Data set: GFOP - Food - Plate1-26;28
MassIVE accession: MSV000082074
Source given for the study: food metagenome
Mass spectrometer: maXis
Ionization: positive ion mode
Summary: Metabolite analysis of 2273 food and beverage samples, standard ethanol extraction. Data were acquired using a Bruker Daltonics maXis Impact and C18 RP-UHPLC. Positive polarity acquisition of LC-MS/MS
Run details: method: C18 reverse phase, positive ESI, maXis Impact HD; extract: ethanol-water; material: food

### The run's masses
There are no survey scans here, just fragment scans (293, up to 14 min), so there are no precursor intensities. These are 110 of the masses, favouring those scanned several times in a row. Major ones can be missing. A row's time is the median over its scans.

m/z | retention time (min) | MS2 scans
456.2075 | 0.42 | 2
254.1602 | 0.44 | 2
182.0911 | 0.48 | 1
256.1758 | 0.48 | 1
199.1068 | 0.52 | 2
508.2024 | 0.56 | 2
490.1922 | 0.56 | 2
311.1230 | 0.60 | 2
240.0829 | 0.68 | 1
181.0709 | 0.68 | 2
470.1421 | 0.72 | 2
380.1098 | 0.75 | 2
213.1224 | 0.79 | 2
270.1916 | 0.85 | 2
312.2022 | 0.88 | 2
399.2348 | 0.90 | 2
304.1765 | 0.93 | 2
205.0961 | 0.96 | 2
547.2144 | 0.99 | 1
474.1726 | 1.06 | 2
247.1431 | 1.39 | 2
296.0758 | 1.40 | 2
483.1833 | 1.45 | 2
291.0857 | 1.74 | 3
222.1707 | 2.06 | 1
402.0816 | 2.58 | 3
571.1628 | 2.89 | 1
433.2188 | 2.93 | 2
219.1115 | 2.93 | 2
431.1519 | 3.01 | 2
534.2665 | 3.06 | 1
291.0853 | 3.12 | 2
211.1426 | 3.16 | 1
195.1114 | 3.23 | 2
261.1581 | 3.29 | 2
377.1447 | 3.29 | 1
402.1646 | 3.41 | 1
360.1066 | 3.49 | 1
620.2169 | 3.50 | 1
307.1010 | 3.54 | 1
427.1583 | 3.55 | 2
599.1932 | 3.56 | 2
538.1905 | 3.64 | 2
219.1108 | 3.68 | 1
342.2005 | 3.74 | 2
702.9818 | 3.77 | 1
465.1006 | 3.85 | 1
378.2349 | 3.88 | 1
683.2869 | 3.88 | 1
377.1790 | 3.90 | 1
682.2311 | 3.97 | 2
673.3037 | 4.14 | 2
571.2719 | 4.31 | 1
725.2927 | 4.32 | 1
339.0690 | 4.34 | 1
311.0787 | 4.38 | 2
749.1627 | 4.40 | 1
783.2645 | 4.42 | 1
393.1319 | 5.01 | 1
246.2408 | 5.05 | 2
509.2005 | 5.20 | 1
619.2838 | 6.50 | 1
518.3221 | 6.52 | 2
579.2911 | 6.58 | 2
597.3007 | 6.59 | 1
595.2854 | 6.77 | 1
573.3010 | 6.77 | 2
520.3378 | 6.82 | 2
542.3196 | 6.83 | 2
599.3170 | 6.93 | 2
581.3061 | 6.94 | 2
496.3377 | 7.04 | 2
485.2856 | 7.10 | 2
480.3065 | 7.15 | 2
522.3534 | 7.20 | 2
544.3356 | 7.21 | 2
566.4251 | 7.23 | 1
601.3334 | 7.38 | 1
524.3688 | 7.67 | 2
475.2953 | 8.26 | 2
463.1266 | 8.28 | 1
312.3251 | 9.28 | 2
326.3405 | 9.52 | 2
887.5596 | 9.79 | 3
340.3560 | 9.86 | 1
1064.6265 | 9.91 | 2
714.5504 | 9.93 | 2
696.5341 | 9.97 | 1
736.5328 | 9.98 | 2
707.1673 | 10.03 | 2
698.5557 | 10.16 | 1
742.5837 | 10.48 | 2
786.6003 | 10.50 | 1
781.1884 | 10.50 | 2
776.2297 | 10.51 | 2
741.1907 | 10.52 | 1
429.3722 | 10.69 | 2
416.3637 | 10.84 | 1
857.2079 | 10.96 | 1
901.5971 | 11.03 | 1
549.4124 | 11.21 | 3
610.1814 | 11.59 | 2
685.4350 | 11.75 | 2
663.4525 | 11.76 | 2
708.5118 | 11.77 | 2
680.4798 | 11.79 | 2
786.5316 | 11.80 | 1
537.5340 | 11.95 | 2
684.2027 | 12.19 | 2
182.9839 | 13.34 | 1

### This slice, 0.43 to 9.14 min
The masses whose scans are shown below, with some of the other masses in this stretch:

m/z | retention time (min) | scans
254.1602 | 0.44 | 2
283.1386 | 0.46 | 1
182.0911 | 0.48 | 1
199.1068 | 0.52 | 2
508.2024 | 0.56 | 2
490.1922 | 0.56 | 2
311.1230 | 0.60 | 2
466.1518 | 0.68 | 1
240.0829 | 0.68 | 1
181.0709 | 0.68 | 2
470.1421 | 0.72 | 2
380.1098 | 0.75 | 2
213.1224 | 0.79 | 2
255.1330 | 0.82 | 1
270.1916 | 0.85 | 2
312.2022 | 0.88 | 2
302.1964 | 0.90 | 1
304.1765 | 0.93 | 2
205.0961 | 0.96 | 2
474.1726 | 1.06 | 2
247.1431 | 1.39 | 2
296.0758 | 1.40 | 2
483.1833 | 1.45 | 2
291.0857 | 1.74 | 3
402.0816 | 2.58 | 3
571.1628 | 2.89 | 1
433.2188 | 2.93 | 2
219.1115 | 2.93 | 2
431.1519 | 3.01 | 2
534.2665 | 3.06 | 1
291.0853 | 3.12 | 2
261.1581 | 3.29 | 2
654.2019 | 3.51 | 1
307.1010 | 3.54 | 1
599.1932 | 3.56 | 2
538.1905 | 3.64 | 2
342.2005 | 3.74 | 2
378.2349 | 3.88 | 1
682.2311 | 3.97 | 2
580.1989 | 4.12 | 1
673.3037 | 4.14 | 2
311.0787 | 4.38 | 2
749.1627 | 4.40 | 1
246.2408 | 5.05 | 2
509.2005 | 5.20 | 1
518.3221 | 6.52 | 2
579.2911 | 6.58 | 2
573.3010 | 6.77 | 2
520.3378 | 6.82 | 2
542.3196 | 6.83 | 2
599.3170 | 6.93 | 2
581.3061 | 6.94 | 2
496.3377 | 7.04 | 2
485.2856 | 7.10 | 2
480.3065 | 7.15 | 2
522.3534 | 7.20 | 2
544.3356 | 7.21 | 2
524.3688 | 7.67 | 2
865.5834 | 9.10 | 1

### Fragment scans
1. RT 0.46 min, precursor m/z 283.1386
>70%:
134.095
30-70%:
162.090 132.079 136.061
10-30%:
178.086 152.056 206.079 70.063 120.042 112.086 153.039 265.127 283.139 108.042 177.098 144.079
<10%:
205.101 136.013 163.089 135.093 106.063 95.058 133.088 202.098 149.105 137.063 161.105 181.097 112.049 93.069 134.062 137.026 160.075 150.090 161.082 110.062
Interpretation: C12H19N4O4+; most likely C12H18N4O4 as [M+H]+. No structure assigned. (p = 0.87). Class: Carboxylic acids and derivatives. This scan alone may not settle the call.
Assigned peaks:
- 283.139: C12H19N4O4+ precursor
- 265.127: C12H17N4O3+
- 206.079: C11H12NO3+
- 162.090: C10H12NO+
- 161.105: C10H13N2+
- 160.075: C10H10NO+
- 153.039: C5H5N4O2+
- 152.056: C7H8N2O2+•
- 150.090: C9H12NO+
- 144.079: C10H10N+
- 134.095: C9H12N+
- 132.079: C9H10N+
- 120.042: C5H4N4+•
- 112.086: C5H10N3+
- 112.049: C4H6N3O+
- 108.042: C4H4N4+•
- 93.069: C7H9+
- 70.063: C4H8N+

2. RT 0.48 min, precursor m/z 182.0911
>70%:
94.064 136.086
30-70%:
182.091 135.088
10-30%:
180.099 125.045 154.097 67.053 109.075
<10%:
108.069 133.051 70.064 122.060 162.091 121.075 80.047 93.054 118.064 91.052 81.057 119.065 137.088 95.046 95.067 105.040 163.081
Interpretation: Best ion formula, uncertain: C8H12N3O2+. May be an in-source fragment. (p = 0.75).
Assigned peaks:
- 182.091: C8H12N3O2+ precursor
- 136.086: C7H10N3+
- 121.075: C7H9N2+
- 109.075: C6H9N2+
- 94.064: C6H8N+
- 91.052: C7H7+
- 70.064: C4H8N+
- 67.053: C5H7+

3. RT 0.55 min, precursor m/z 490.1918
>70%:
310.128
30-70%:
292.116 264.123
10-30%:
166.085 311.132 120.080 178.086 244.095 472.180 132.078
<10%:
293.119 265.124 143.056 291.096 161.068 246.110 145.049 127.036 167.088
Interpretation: C21H32NO12+; most likely C21H31NO12 as [M+H]+. No structure assigned.

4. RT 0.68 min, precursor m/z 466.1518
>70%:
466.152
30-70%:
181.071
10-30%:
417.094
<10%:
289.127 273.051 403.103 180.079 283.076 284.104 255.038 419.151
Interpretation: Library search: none. Formula candidates: C22H28NO8S+, score 0.28.

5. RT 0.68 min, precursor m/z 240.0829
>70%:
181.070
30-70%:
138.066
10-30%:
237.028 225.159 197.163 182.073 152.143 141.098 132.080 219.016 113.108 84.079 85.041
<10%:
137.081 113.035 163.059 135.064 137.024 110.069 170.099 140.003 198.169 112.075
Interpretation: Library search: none. No confident formula.

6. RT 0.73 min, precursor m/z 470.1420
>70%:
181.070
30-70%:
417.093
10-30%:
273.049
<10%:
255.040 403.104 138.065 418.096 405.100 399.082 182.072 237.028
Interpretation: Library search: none. No confident formula.

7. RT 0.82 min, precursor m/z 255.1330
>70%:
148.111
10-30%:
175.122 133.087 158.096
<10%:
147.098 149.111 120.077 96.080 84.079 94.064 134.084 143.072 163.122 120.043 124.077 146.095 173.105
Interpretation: C12H19N2O4+; most likely C12H18N2O4 as [M+H]+. No structure assigned. (p = 0.89).
Assigned peaks:
- 175.122: C11H15N2+
- 163.122: C10H15N2+
- 158.096: C11H12N+
- 148.111: C10H14N+
- 146.095: C10H12N+
- 133.087: C9H11N+•
- 120.043: C7H6NO+
- 96.080: C6H10N+
- 94.064: C6H8N+
- 84.079: C5H10N+

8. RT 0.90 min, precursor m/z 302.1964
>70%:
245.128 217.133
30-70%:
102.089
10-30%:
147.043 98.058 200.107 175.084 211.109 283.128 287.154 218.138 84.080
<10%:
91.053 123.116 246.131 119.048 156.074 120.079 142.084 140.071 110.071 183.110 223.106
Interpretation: Best ion formula, uncertain: C15H28NO5+. This scan alone may not settle the call.

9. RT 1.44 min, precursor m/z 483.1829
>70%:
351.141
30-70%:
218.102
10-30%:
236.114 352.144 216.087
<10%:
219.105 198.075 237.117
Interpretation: C19H27N6O9+; most likely C19H26N6O9 as [M+H]+. No structure assigned. (p = 0.86).
Chance of each structure for C19H26N6O9 [M+H]+:
- O=C(O)CC(NC(=O)CCCCNc1ncnc2c1ncn2C1OC(CO)C(O)C1O)C(=O)O (in silico): 0.13
- not listed: 0.87
Assigned peaks:
- 236.114: C12H16N2O3+•
- 218.102: C10H12N5O+
- 216.087: C10H10N5O+

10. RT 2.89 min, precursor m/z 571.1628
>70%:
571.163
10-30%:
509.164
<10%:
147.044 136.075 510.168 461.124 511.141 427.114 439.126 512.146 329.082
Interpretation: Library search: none. No confident formula. Neutral losses: C2H4O2 to 511.141. Low-mass fragments fit 136.075 C8H10NO+. Commonly read as 136.075 (tyrosine immonium), though other structures fit.

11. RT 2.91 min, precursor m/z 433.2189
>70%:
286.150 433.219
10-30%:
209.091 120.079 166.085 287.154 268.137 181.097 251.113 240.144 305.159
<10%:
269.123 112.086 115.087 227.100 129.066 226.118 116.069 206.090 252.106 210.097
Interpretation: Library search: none. No confident formula. Low-mass fragments fit 120.079 C8H10N+, 116.069 C5H10NO2+. Commonly read as 120.079 (phenylalanine immonium), though other structures fit.

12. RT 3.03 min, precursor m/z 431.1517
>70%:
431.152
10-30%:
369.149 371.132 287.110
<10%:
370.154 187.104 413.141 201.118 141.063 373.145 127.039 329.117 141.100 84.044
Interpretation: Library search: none. No confident formula. Low-mass fragments fit 127.039 C6H7O3+, 84.044 C4H6NO+.

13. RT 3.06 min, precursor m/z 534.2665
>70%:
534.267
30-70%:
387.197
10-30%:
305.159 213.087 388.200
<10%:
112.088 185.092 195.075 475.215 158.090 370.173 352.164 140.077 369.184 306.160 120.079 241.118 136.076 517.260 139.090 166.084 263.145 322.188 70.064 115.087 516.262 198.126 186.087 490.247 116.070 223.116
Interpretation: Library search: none. No confident formula. Low-mass fragments fit 120.079 C8H10N+, 70.064 C4H8N+.

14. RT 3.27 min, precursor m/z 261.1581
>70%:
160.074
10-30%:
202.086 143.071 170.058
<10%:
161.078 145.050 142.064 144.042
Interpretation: [M]+ of C15H21N2O2; best candidate, uncertain: COC(=O)C(Cc1c[nH]c2ccccc12)[N+](C)(C)C. (p = 0.55).
Chance of each structure for C15H21N2O2 [M]+:
- COC(=O)C(Cc1c[nH]c2ccccc12)[N+](C)(C)C: 0.55
- not listed: 0.45
Assigned peaks:
- 160.074: C10H10NO+
- 143.071: C10H9N+•
- 142.064: C10H8N+

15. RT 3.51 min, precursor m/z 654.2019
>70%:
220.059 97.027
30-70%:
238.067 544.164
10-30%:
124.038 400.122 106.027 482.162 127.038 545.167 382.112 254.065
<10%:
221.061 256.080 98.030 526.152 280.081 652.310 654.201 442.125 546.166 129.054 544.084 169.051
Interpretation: Best ion formula, uncertain: C29H36NO16+. (p = 0.59).
Assigned peaks:
- 654.201: C29H36NO16+ precursor
- 544.164: C23H30NO14+
- 526.152: C23H28NO13+
- 482.162: C22H28NO11+
- 442.125: C26H20NO6+
- 400.122: C17H22NO10+
- 382.112: C17H20NO9+
- 256.080: C11H14NO6+
- 238.067: C11H12NO5+
- 220.059: C11H10NO4+
- 129.054: C6H9O3+
- 127.038: C6H7O3+
- 124.038: C6H6NO2+
- 106.027: C6H4NO+
- 97.027: C5H5O2+

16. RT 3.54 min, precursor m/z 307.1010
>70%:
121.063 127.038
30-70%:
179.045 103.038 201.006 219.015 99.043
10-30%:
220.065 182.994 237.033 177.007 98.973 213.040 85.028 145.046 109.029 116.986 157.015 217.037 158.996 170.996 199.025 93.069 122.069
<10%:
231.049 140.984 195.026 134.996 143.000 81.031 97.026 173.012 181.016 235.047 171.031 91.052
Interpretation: Composition C12H19O9+; not identified further. This scan alone may not settle the call.

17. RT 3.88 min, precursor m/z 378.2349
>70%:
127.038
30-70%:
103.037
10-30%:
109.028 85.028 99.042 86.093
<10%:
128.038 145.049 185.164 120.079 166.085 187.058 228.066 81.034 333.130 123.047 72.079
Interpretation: Best ion formula, uncertain: C20H32N3O4+. (p = 0.61).
Assigned peaks:
- 185.164: C10H21N2O+
- 166.085: C9H12NO2+
- 127.038: C6H7O3+
- 120.079: C8H10N+
- 109.028: C6H5O2+
- 103.037: C4H7O3+
- 85.028: C4H5O2+

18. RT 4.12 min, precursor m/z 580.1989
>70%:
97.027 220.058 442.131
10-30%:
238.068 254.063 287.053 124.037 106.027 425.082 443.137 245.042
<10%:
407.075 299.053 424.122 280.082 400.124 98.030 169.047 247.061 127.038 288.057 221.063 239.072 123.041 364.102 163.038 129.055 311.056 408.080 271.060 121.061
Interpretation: C27H34NO13+; most likely C27H33NO13 as [M+H]+. No structure assigned. (p = 0.83).
Assigned peaks:
- 443.137: C19H25NO11+•
- 442.131: C19H24NO11+
- 424.122: C19H22NO10+
- 311.056: C10H15O11+
- 299.053: C16H11O6+
- 287.053: C15H11O6+
- 254.063: C11H12NO6+
- 245.042: C13H9O5+
- 238.068: C11H12NO5+
- 220.058: C11H10NO4+
- 169.047: C8H9O4+
- 163.038: C9H7O3+
- 127.038: C6H7O3+
- 106.027: C6H4NO+
- 97.027: C5H5O2+

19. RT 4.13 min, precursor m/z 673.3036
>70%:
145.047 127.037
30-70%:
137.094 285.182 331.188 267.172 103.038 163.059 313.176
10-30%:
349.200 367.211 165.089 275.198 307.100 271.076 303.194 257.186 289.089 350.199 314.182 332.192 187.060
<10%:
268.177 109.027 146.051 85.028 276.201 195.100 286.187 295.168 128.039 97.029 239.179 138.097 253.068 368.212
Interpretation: C32H49O15+; most likely C32H48O15 as [M+H]+. No structure assigned. (p = 0.81).
Assigned peaks:
- 350.199: C27H26+•
- 331.188: C20H27O4+
- 313.176: C20H25O3+
- 307.100: C12H19O9+
- 303.194: C19H27O3+
- 295.168: C20H23O2+
- 289.089: C12H17O8+
- 285.182: C19H25O2+
- 275.198: C18H27O2+
- 267.172: C19H23O+
- 257.186: C18H25O+
- 253.068: C12H13O6+
- 195.100: C11H15O3+
- 165.089: C10H13O2+
- 163.059: C6H11O5+
- 145.047: C6H9O4+
- 137.094: C9H13O+
- 127.037: C6H7O3+
- 109.027: C6H5O2+
- 103.038: C4H7O3+
- 85.028: C4H5O2+

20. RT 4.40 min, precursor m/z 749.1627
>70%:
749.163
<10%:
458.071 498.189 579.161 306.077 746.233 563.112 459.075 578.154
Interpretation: Best ion formula, uncertain: C37H37N2O9S3+. (p = 0.67) Class: Benzene and substituted derivatives.

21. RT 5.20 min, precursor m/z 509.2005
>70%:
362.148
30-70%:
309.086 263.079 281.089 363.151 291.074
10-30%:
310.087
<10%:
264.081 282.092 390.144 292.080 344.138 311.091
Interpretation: C26H29N4O7+; most likely C26H28N4O7 as [M+H]+. No structure assigned. (p = 0.82).
Chance of each structure for C26H28N4O7 [M+H]+:
- CC(C)C(NC(=O)CN1C(=O)c2ccccc2N2C(=O)c3ccccc3C12)C(=O)NC(C(=O)O)C(C)O (in silico): 0.11
- CC(C)C(NC(=O)c1cc2c([nH]c3ccccc32)c(-c2ccc(CO)o2)n1)C(=O)NC(C(=O)O)C(C)O (in silico): 0.03
- not listed: 0.86
Assigned peaks:
- 309.086: C17H13N2O4+
- 292.080: C14H14NO6+
- 291.074: C17H11N2O3+
- 281.089: C16H13N2O3+
- 263.079: C16H11N2O2+

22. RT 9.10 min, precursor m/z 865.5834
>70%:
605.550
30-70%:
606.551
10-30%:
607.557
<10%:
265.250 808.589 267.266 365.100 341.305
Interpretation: Composition C45H86O13P+; not identified further.

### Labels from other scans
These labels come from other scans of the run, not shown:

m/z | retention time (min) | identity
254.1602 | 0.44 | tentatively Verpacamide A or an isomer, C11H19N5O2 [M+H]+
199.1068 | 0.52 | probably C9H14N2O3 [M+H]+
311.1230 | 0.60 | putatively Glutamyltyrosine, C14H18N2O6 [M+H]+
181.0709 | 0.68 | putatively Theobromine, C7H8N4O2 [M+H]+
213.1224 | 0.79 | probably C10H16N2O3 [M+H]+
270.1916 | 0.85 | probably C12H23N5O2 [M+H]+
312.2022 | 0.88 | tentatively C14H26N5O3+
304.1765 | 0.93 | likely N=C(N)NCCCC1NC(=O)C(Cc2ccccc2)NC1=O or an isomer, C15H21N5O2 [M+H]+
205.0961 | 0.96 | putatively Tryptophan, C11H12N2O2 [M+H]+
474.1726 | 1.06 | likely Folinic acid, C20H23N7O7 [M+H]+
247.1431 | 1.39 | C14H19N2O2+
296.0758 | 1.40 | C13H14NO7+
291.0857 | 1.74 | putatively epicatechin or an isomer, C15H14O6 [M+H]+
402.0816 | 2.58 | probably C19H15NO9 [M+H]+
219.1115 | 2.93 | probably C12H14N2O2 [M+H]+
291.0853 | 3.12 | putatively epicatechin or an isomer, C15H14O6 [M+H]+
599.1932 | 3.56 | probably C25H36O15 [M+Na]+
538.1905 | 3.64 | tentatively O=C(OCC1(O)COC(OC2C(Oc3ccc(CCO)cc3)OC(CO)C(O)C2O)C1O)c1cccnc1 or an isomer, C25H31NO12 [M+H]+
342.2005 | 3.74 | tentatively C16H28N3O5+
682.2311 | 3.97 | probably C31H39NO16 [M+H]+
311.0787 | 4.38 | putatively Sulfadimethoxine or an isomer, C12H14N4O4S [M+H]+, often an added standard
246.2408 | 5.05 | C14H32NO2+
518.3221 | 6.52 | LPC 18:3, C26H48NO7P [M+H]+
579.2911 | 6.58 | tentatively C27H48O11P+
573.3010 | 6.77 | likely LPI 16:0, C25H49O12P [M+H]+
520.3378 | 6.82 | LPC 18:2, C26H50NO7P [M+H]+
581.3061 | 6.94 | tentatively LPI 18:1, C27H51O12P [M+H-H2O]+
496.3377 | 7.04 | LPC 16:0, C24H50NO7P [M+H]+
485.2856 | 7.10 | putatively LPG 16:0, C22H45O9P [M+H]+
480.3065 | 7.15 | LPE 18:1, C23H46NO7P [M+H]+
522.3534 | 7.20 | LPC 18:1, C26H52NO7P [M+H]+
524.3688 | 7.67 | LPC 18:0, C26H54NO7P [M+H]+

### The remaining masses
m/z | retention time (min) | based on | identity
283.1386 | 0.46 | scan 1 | probably C12H18N4O4 [M+H]+
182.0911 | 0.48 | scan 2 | tentatively C8H12N3O2+
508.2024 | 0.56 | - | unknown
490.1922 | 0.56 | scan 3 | probably C21H31NO12 [M+H]+
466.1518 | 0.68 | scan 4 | unknown
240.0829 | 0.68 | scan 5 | unknown
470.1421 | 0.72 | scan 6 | unknown
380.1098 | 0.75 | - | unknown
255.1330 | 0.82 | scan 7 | probably C12H18N2O4 [M+H]+
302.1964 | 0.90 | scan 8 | tentatively C15H28NO5+
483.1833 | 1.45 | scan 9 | probably C19H26N6O9 [M+H]+
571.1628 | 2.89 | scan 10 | unknown
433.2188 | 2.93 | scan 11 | unknown
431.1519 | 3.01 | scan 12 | unknown
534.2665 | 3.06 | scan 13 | unknown
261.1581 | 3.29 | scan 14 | tentatively COC(=O)C(Cc1c[nH]c2ccccc12)[N+](C)(C)C, C15H21N2O2 [M]+
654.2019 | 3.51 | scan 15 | tentatively C29H36NO16+
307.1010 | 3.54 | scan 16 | probably C12H19O9+
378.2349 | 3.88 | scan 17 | tentatively C20H32N3O4+
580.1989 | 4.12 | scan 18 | probably C27H33NO13 [M+H]+
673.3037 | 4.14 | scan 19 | probably C32H48O15 [M+H]+
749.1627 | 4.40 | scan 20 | tentatively C37H37N2O9S3+
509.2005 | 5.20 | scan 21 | probably C26H28N4O7 [M+H]+
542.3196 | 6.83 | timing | probably [M+Na]+ of the molecule that gives 520.3378 (LPC 18:2)
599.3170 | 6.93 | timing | probably [M+H]+ of the molecule that gives 581.3061 (tentatively LPI 18:1)
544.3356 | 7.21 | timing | probably [M+Na]+ of the molecule that gives 522.3534 (LPC 18:1)
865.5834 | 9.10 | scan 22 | probably C45H86O13P+

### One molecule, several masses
- At 6.82 min, 2 masses probably come from one molecule, LPC 18:2 (C26H50NO7P): 520.3378 [M+H]+ and 542.3196 [M+Na]+.
- At 6.94 min, 2 masses probably come from one molecule, tentatively LPI 18:1 (C27H51O12P): 581.3061 [M+H-H2O]+ and 599.3170 [M+H]+.
- At 7.20 min, 2 masses probably come from one molecule, LPC 18:1 (C26H52NO7P): 522.3534 [M+H]+ and 544.3356 [M+Na]+.